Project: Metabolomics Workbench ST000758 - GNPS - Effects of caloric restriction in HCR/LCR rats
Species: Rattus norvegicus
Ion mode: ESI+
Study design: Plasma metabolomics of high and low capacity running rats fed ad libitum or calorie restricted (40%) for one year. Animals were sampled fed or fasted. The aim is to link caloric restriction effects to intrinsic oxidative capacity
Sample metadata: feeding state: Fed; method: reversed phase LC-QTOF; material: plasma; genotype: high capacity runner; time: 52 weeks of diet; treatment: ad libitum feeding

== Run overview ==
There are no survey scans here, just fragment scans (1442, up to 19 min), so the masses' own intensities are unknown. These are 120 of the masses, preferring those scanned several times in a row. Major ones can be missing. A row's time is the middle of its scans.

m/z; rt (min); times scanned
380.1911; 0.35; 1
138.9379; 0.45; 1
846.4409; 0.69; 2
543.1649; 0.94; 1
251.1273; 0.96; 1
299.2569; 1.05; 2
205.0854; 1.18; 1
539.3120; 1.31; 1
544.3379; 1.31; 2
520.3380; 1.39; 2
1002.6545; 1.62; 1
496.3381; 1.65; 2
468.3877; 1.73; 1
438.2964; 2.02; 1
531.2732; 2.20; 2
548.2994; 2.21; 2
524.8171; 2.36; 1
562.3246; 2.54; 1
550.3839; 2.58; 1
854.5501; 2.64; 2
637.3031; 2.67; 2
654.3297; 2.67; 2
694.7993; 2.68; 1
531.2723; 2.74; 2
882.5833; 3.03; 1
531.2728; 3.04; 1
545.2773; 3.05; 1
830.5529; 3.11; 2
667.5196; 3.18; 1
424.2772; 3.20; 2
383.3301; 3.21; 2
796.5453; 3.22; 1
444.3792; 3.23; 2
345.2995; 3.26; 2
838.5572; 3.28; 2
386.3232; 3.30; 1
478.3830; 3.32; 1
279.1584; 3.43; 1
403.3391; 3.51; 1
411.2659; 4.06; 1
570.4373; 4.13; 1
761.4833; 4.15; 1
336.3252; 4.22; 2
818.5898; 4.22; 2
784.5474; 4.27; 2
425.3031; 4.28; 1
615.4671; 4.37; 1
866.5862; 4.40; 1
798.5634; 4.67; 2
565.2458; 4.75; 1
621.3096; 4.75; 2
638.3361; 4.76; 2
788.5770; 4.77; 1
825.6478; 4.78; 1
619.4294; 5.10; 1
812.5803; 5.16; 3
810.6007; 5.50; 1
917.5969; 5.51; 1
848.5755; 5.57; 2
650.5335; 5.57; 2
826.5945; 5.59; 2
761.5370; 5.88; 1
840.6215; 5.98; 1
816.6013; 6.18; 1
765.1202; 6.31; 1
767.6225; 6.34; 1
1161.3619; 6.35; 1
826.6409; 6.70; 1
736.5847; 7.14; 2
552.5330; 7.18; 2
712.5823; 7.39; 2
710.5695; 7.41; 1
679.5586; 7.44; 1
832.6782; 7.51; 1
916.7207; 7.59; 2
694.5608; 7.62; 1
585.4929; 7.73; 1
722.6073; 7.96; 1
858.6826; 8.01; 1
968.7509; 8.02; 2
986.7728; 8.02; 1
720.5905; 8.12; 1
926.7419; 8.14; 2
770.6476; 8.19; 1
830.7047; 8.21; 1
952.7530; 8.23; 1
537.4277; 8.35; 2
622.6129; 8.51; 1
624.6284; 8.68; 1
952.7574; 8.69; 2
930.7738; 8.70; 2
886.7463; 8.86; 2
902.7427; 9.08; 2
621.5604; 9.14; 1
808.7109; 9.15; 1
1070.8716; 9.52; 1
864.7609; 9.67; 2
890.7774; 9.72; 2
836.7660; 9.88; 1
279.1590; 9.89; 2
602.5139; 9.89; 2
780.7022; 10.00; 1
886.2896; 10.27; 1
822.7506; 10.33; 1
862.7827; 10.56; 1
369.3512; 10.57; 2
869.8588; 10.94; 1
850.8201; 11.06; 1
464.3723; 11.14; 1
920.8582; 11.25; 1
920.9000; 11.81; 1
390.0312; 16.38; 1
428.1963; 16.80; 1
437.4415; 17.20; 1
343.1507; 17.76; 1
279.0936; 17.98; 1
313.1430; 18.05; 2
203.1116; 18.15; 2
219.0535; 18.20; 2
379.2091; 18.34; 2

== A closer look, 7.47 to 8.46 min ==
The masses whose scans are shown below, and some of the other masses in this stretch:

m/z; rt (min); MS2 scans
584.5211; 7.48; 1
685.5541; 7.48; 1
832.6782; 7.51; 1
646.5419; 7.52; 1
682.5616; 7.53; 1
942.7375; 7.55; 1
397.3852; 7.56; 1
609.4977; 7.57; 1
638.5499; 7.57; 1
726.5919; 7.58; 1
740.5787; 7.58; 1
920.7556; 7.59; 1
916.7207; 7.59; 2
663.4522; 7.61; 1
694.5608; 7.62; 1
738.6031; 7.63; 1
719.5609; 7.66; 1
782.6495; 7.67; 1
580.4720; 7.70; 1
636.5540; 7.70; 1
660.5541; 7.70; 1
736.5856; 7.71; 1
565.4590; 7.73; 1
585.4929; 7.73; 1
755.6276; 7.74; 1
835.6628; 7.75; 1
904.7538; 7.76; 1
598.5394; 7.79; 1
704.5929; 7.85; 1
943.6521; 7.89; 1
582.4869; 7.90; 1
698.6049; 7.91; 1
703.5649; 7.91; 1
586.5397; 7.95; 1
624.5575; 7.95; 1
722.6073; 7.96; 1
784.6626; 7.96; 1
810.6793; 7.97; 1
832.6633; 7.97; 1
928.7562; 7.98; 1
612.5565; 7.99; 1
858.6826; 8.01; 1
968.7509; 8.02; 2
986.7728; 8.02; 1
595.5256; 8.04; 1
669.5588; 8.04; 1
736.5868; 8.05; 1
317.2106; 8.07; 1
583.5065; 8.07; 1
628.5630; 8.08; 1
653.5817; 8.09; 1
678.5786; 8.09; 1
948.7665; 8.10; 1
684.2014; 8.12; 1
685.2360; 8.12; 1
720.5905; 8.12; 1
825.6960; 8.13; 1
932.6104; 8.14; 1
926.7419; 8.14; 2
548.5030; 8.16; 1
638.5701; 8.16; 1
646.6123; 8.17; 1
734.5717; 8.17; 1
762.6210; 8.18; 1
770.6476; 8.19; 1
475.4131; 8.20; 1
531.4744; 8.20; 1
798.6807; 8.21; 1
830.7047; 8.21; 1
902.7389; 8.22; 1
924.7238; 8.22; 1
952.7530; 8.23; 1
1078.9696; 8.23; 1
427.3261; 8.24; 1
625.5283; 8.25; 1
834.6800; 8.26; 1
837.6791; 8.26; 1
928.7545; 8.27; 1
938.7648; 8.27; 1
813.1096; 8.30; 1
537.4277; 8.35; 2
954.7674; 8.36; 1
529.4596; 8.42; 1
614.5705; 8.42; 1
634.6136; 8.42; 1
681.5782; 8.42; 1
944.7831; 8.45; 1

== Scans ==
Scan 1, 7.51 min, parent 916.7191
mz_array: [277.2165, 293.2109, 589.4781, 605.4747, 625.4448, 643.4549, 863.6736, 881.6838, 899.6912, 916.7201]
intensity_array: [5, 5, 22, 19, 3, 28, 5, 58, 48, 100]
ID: Ion formula probably C55H98NO9+.
Peak assignments:
277.2165 C18H29O2+
293.2109 C18H29O3+
605.4747 C37H65O6+
643.4549 C39H63O7+
863.6736 C55H91O7+ (loss of 2 H2O + NH3)
881.6838 C55H93O8+ (loss of H2O + NH3)
899.6912 C55H95O9+ (loss of NH3)
916.7201 C55H98NO9+ (precursor)

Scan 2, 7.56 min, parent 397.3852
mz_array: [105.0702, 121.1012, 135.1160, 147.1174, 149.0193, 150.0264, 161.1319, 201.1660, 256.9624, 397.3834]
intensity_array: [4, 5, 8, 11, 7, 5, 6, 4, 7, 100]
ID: Small ions: 161.1319 C12H17+, 147.1174 C11H15+, 121.1012 C9H13+, 105.0702 C8H9+.

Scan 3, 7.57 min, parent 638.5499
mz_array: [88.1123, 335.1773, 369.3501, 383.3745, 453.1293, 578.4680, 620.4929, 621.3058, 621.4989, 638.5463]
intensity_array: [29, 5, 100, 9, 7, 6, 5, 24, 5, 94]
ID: Composition C42H72NO3+; not identified further. Likely class: Steroids and steroid derivatives.
Peak assignments:
369.3501 C27H45+
638.5463 C42H72NO3+ (precursor)

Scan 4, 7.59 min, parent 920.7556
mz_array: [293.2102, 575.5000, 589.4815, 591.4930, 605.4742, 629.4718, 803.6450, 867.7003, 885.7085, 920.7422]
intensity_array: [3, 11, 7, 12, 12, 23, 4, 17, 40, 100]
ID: Ion formula probably C55H102NO9+.

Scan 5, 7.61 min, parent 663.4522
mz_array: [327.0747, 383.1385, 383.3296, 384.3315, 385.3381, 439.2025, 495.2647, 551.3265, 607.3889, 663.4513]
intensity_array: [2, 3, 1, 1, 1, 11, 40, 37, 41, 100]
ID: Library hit: Tris(2,4-di-tert-butylphenyl)phosphate; C42H63O4P; [M+H]+; CC(C)(C)c1ccc(OP(=O)(Oc2ccc(C(C)(C)C)cc2C(C)(C)C)Oc2ccc(C(C)(C)C)cc2C(C)(C)C)c(C(C)(C)C)c1.
Peak assignments:
383.1385 C22H24O4P+
439.2025 C26H32O4P+
495.2647 C30H40O4P+
551.3265 C34H48O4P+
607.3889 C38H56O4P+ (loss of C4H8)
663.4513 C42H64O4P+ (precursor)

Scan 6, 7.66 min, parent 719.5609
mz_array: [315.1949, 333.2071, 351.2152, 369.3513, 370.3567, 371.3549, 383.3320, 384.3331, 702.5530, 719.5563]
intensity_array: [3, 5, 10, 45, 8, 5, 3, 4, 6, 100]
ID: A weak lead: CE 20:5;O3, C47H74O5, [M+H]+.
Peak assignments:
315.1949 C20H27O3+
333.2071 C20H29O4+
351.2152 C20H31O5+
369.3513 C27H45+
383.3320 C27H43O+
719.5563 C47H75O5+ (precursor)

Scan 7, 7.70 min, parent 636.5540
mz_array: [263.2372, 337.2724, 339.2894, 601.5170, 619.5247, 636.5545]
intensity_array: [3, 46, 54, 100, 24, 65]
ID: Level 3: DG 18:1_18:2 | C39H70O5 | [M+NH4]+. Double-bond positions are not determined.
Peak assignments:
337.2724 C21H37O3+
339.2894 C21H39O3+
601.5170 C39H69O4+ (loss of H2O + NH3)
636.5545 C39H74NO5+ (precursor)

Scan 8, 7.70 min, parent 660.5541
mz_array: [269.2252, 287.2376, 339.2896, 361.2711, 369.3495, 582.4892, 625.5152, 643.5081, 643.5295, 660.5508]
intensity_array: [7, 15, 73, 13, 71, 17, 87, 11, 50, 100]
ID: diacylglycerol; DG 18:1_20:4; C41H70O5; [M+NH4]+.
Peak assignments:
269.2252 C20H29+
287.2376 C20H31O+
339.2896 C21H39O3+
369.3495 C27H45+
582.4892 C38H64NO3+
625.5152 C41H69O4+ (loss of H2O + NH3)
643.5295 C41H71O5+ (loss of NH3)
660.5508 C41H74NO5+ (precursor)

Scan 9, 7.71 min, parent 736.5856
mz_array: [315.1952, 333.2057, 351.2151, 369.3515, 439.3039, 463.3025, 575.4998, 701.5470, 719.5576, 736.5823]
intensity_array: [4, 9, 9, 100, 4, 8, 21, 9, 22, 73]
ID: Appears at about the same time as scan 6, and together they fit one molecule, C47H74O5, as [M+H]+ there and [M+NH4]+ here. The ion is then C47H78NO5+.
Peak assignments:
333.2057 C20H29O4+
351.2151 C20H31O5+
369.3515 C27H45+
575.4998 C37H67O4+
701.5470 C47H73O4+ (loss of H2O + NH3)
719.5576 C47H75O5+ (loss of NH3)
736.5823 C47H78NO5+ (precursor)

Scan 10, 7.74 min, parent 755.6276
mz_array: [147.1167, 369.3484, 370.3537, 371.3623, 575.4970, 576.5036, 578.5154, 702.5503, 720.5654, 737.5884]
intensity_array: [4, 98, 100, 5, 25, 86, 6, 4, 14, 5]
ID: Ion formula probably C47H83N2O5+. This ion alone may not settle the call.
Peak assignments:
147.1167 C11H15+
369.3484 C22H45N2O2+
371.3623 C22H47N2O2+
576.5036 C39H64N2O+•
578.5154 C36H68NO4+

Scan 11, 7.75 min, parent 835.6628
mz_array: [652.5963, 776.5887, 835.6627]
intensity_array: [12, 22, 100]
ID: Lipid SM 42:2;O2 (C47H93N2O6P, [M+Na]+); chains and positions are not fixed.
Peak assignments:
776.5887 C44H84NNaO6P+ (loss of C3H9N)
835.6627 C47H93N2NaO6P+ (precursor)

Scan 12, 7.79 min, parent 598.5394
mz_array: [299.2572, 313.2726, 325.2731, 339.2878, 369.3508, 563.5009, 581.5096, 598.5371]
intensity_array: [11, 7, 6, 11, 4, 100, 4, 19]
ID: Ion C36H72NO5+, likely [M+NH4]+ of C36H68O5; structure open. Likely class: Glycerolipids.
Peak assignments:
299.2572 C18H35O3+
313.2726 C19H37O3+
325.2731 C20H37O3+
339.2878 C21H39O3+
563.5009 C36H67O4+ (loss of H2O + NH3)
598.5371 C36H72NO5+ (precursor)

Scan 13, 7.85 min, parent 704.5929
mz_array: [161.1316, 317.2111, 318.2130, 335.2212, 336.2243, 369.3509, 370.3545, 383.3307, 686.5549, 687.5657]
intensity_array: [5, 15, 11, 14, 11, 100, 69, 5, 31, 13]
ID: Ion formula probably C47H78NO3+.

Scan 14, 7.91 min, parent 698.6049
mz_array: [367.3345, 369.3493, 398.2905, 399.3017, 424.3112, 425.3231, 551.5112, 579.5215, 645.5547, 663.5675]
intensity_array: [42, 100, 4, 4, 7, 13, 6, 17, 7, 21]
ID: Likely the lipid CE 18:2;O2 (C45H76O4, [M+NH4]+).
Peak assignments:
367.3345 C27H43+
369.3493 C27H45+
663.5675 C45H75O3+ (loss of H2O + NH3)

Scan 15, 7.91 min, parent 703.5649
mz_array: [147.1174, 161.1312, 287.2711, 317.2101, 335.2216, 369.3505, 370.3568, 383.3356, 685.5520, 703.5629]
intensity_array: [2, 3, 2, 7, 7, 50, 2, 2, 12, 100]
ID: Elutes with scan 14, and the two masses fit one molecule, C45H76O4, as [M+NH4]+ there and [M+Na]+ here. Going by this scan only: Composition C47H75O4+; not identified further. Likely class: Steroids and steroid derivatives.
Peak assignments:
317.2101 C20H29O3+
335.2216 C20H31O4+
369.3505 C27H45+
685.5520 C47H73O3+ (loss of H2O)
703.5629 C47H75O4+ (precursor)

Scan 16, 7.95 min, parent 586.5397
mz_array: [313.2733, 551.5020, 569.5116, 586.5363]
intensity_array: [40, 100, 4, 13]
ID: DG 16:0_16:0, C35H68O5, [M+NH4]+; diacylglycerol by its class-specific fragments. Branching and the place of the chain on the backbone are not determined.
Peak assignments:
313.2733 C19H37O3+
551.5020 C35H67O4+ (loss of H2O + NH3)
569.5116 C35H69O5+ (loss of NH3)
586.5363 C35H72NO5+ (precursor)

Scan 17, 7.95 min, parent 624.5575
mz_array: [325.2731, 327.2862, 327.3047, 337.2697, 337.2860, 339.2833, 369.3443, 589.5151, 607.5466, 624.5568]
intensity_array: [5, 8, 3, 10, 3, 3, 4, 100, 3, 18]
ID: Ion formula probably C38H74NO5+.
Peak assignments:
325.2731 C20H37O3+
589.5151 C38H69O4+ (loss of H2O + NH3)
624.5568 C38H74NO5+ (precursor)

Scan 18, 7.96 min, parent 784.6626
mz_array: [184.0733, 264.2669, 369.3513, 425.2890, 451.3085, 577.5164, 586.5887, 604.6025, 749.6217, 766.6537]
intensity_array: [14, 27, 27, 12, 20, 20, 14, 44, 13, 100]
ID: Ion C46H90NO8+, likely [M+H]+ of C46H89NO8; structure open. Likely class: Sphingolipids.
Peak assignments:
264.2669 C18H34N+
369.3513 C27H45+
425.2890 C24H41O6+
577.5164 C37H69O4+
586.5887 C40H76NO+
604.6025 C40H78NO2+
766.6537 C46H88NO7+ (loss of H2O)

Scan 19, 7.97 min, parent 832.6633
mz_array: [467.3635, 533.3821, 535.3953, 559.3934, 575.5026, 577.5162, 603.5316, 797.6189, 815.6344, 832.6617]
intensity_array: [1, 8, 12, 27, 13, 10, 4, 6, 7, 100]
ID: A weak lead: HexCer 42:2;O2, C48H91NO8, [M+Na]+. This ion alone may not settle the call.
Peak assignments:
533.3821 C30H54NaO6+
535.3953 C30H56NaO6+
559.3934 C32H56NaO6+
815.6344 C48H88NaO8+ (loss of NH3)
832.6617 C48H91NNaO8+ (precursor)

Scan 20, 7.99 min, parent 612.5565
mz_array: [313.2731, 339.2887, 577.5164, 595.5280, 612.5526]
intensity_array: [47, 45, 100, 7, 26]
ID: Lipid: DG 16:0_18:1 (C37H70O5, [M+NH4]+).
Peak assignments:
313.2731 C19H37O3+
339.2887 C21H39O3+
577.5164 C37H69O4+ (loss of H2O + NH3)
595.5280 C37H71O5+ (loss of NH3)
612.5526 C37H74NO5+ (precursor)

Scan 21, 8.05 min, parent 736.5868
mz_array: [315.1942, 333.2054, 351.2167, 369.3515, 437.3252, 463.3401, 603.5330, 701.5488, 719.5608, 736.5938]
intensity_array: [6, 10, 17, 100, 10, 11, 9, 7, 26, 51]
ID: Mass differences fit NH3 to 719.5608. Candidate ion formulas, none certain: C47H78NO5+, score 0.64. If right, neutral C47H74O5, [M+NH4]+. Under C47H78NO5+: peaks explained: 719.5608 C47H75O5+, 701.5488 C47H73O4+, 603.5330 C39H71O4+, 463.3401 C28H47O5+, 437.3252 C26H45O5+, 369.3515 C27H45+, 351.2167 C20H31O5+, 333.2054 C20H29O4+, 315.1942 C20H27O3+.

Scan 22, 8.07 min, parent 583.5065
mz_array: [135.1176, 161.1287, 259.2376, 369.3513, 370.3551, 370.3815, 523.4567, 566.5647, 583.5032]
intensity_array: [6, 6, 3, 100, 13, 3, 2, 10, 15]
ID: Ion formula probably C39H67O3+.
Ranked candidates for C39H66O3 [M+H]+:
CC(C)CCCC(C)C1CCC2C3CC=C4CC(OC(=O)CCCCCCCCCCC=O)CCC4(C)C3CCC12C (in silico) 14%
something else 86%
Peak assignments:
135.1176 C10H15+
369.3513 C27H45+
583.5032 C39H67O3+ (precursor)

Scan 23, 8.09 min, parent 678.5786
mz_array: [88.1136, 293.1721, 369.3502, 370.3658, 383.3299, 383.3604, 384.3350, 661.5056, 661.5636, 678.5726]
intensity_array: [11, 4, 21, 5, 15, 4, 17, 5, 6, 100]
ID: Not annotated.

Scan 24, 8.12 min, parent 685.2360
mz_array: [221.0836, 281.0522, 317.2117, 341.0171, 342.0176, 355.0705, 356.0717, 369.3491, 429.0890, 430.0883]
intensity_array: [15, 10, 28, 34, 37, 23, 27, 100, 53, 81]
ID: Likely siloxane background ion.

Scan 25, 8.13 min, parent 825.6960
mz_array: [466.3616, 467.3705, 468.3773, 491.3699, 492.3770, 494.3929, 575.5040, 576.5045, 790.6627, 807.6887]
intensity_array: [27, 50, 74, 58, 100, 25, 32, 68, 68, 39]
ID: Mass differences fit H2O to 807.6887, H2O + NH3 to 790.6627.

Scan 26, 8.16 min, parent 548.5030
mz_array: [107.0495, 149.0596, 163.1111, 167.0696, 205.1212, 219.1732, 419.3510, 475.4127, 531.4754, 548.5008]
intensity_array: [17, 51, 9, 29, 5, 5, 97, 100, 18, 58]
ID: Composition C35H66NO3+; not identified further. Likely class: Fatty Acyls.
Peak assignments:
107.0495 C7H7O+
149.0596 C9H9O2+
163.1111 C11H15O+
167.0696 C9H11O3+
205.1212 C13H17O2+
219.1732 C15H23O+
419.3510 C27H47O3+
475.4127 C31H55O3+ (loss of C4H11N)
531.4754 C35H63O3+ (loss of NH3)
548.5008 C35H66NO3+ (precursor)

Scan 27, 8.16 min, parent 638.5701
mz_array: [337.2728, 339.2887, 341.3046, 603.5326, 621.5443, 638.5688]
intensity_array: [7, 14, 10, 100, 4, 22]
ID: Ion C39H76NO5+, likely [M+NH4]+ of C39H72O5; structure open. Likely class: Glycerolipids.
Peak assignments:
337.2728 C21H37O3+
339.2887 C21H39O3+
341.3046 C21H41O3+
603.5326 C39H71O4+ (loss of H2O + NH3)
638.5688 C39H76NO5+ (precursor)

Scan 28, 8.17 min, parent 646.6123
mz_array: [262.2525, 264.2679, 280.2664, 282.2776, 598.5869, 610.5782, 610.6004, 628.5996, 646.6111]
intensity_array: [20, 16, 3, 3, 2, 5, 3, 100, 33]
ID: Ion C42H80NO3+, likely [M+H]+ of C42H79NO3; structure open. Likely class: Sphingolipids.
Peak assignments:
262.2525 C18H32N+
264.2679 C18H34N+
628.5996 C42H78NO2+ (loss of H2O)
646.6111 C42H80NO3+ (precursor)

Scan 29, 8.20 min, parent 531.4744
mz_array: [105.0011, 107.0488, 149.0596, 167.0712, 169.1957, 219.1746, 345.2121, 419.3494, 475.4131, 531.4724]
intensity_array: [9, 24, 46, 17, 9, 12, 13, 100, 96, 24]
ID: [M+H]+ of C35H62O3; probably Irganox 1076, CCCCCCCCCCCCCCCCCCOC(=O)CCc1cc(C(C)(C)C)c(O)c(C(C)(C)C)c1 or a near isomer.
Peak assignments:
107.0488 C7H7O+
149.0596 C9H9O2+
167.0712 C9H11O3+
169.1957 C12H25+
219.1746 C15H23O+
419.3494 C27H47O3+
475.4131 C31H55O3+ (loss of C4H8)
531.4724 C35H63O3+ (precursor)

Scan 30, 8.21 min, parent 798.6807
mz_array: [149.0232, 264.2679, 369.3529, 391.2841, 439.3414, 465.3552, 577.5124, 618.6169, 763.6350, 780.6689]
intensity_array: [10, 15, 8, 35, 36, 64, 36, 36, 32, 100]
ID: Lipid HexCer 41:1;O2 (C47H91NO8, [M+H]+); chains and positions are not fixed.
Peak assignments:
149.0232 C8H5O3+
264.2679 C18H34N+
369.3529 C27H45+
391.2841 C24H39O4+
439.3414 C26H47O5+
618.6169 C41H80NO2+
780.6689 C47H90NO7+ (loss of H2O)

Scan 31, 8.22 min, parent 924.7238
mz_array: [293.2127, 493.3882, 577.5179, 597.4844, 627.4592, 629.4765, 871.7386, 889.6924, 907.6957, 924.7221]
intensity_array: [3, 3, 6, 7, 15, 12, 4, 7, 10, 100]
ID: Ion formula probably C55H99NNaO8+. This ion alone may not settle the call.
Peak assignments:
293.2127 C18H29O3+
871.7386 C55H99O7+ (loss of NNaO)
907.6957 C55H96NaO8+ (loss of NH3)
924.7221 C55H99NNaO8+ (precursor)

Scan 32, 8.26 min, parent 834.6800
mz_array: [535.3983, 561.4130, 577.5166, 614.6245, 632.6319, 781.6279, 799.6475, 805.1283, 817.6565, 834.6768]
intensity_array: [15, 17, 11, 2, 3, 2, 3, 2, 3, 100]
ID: Ion formula probably C50H92NO8+. Likely class: Glycerolipids.
Peak assignments:
535.3983 C32H55O6+
561.4130 C34H57O6+
577.5166 C37H69O4+
614.6245 C42H80NO+
632.6319 C42H82NO2+
799.6475 C50H87O7+ (loss of H2O + NH3)
817.6565 C50H89O8+ (loss of NH3)
834.6768 C50H92NO8+ (precursor)

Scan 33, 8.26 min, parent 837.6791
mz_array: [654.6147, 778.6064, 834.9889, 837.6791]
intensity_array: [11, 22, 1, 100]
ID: Lipid SM 42:1;O2 (C47H95N2O6P, [M+Na]+); chains and positions are not fixed.
Peak assignments:
778.6064 C44H86NNaO6P+ (loss of C3H9N)
837.6791 C47H95N2NaO6P+ (precursor)

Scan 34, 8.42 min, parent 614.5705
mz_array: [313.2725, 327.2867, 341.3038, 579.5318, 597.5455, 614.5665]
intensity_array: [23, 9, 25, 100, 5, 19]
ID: Level 3: DG 34:0 | C37H72O5 | [M+NH4]+.
Peak assignments:
313.2725 C19H37O3+
341.3038 C21H41O3+
579.5318 C37H71O4+ (loss of H2O + NH3)
597.5455 C37H73O5+ (loss of NH3)
614.5665 C37H76NO5+ (precursor)

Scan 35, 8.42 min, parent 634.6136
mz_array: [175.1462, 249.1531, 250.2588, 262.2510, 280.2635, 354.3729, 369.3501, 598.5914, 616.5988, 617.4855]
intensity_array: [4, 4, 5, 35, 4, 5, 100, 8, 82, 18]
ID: Composition C41H80NO3+; not identified further.

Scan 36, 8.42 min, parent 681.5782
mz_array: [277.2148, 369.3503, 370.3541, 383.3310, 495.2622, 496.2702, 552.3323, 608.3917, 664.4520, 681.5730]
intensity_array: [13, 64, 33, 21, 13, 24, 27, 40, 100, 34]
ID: Ion formula probably C45H77O4+. Some main peaks are unassigned, so the spectrum may be mixed.

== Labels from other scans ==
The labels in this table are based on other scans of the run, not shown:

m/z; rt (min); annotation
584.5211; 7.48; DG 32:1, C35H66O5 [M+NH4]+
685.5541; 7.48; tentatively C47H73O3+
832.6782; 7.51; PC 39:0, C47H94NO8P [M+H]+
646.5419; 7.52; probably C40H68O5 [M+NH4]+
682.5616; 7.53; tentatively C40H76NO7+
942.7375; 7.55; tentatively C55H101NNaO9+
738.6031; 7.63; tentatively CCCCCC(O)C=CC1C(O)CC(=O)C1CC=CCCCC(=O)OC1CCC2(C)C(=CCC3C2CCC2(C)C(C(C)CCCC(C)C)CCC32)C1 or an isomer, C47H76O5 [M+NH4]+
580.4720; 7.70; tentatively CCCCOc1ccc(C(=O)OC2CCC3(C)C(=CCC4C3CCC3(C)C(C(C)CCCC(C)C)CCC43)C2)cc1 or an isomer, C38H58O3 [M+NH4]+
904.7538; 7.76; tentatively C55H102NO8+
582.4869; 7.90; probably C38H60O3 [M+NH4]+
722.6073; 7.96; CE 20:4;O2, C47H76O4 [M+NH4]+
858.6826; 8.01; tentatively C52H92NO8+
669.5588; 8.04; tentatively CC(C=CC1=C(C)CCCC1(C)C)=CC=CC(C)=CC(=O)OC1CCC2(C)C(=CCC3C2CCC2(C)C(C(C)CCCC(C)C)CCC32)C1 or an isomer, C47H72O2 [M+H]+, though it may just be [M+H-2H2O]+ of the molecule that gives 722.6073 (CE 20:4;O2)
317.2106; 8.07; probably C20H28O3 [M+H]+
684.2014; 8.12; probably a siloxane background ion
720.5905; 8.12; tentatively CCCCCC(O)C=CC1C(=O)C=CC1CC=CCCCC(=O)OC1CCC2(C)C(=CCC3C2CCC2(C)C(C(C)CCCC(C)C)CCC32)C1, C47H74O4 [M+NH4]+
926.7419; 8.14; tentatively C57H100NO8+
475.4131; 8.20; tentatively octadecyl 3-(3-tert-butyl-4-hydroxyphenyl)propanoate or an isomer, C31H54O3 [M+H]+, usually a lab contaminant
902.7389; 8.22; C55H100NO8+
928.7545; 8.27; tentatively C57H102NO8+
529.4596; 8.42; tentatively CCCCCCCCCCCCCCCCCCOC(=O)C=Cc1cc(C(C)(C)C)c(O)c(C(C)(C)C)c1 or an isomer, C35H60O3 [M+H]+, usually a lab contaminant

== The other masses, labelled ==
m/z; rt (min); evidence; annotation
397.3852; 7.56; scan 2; no label
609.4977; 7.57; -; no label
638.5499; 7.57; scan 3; C42H72NO3+
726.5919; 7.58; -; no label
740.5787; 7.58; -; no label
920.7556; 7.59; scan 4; tentatively C55H102NO9+
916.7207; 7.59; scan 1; tentatively C55H98NO9+
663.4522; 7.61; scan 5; putatively Tris(2,4-di-tert-butylphenyl)phosphate, C42H63O4P [M+H]+, usually a lab contaminant
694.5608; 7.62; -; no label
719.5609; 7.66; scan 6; tentatively CE 20:5;O3, C47H74O5 [M+H]+
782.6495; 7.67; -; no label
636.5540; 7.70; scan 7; DG 18:1_18:2, C39H70O5 [M+NH4]+
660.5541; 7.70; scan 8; DG 18:1_20:4, C41H70O5 [M+NH4]+
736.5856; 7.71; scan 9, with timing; probably [M+NH4]+ of the molecule that gives 719.5609 (tentatively CE 20:5;O3)
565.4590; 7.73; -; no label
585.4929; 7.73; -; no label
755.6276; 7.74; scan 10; tentatively C47H83N2O5+
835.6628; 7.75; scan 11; SM 42:2;O2, C47H93N2O6P [M+Na]+
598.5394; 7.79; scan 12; probably C36H68O5 [M+NH4]+
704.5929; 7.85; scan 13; tentatively C47H78NO3+
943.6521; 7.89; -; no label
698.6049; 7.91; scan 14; likely CE 18:2;O2, C45H76O4 [M+NH4]+
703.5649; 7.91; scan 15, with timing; C47H75O4+, though it may just be [M+Na]+ of the molecule that gives 698.6049 (likely CE 18:2;O2)
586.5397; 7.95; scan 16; DG 16:0_16:0, C35H68O5 [M+NH4]+
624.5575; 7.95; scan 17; tentatively C38H74NO5+
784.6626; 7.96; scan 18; probably C46H89NO8 [M+H]+
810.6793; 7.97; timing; probably [M+H]+ of the molecule that gives 832.6633 (tentatively HexCer 42:2;O2)
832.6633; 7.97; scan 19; tentatively HexCer 42:2;O2, C48H91NO8 [M+Na]+
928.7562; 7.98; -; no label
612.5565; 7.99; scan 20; DG 16:0_18:1, C37H70O5 [M+NH4]+
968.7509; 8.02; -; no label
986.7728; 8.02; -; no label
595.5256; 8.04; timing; probably [M+H]+ of the molecule that gives 612.5565 (DG 16:0_18:1)
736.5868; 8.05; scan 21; no label
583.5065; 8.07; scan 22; tentatively C39H67O3+
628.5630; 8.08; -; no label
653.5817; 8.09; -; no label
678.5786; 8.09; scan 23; no label
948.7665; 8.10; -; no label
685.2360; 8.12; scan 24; probably a siloxane background ion
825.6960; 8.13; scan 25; no label
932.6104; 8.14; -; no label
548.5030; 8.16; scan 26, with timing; probably [M+NH4]+ of the molecule that gives 531.4744 (likely Irganox 1076 or an isomer), usually a lab contaminant
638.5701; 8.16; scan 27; probably C39H72O5 [M+NH4]+
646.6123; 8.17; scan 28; probably C42H79NO3 [M+H]+
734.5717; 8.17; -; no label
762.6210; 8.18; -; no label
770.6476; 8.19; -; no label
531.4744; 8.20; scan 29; likely Irganox 1076 or an isomer, C35H62O3 [M+H]+, usually a lab contaminant
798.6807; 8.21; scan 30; HexCer 41:1;O2, C47H91NO8 [M+H]+
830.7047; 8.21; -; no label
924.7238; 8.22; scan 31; tentatively C55H99NNaO8+
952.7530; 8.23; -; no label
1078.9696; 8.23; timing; probably [2M+NH4]+ of the molecule that gives 531.4744 (likely Irganox 1076 or an isomer), usually a lab contaminant
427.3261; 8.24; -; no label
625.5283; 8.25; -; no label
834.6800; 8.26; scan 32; tentatively C50H92NO8+
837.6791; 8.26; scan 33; SM 42:1;O2, C47H95N2O6P [M+Na]+
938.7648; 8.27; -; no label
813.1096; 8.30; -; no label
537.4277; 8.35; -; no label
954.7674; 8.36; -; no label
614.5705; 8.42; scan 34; DG 34:0, C37H72O5 [M+NH4]+
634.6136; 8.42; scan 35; probably C41H80NO3+
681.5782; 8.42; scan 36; tentatively C45H77O4+ (the spectrum may be mixed)
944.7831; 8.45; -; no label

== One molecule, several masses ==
- At 7.66 min, 2 masses probably come from one molecule, tentatively CE 20:5;O3 (C47H74O5): 719.5609 [M+H]+ and 736.5856 [M+NH4]+.
- At 7.97 min, 2 masses probably come from one molecule, tentatively HexCer 42:2;O2 (C48H91NO8): 832.6633 [M+Na]+ and 810.6793 [M+H]+.
- At 7.99 min, 2 masses probably come from one molecule, DG 16:0_18:1 (C37H70O5): 612.5565 [M+NH4]+ and 595.5256 [M+H]+.
- At 8.20 min, 3 masses probably come from one molecule, likely Irganox 1076 or an isomer (C35H62O3), usually a lab contaminant: 531.4744 [M+H]+, 548.5030 [M+NH4]+ and 1078.9696 [2M+NH4]+.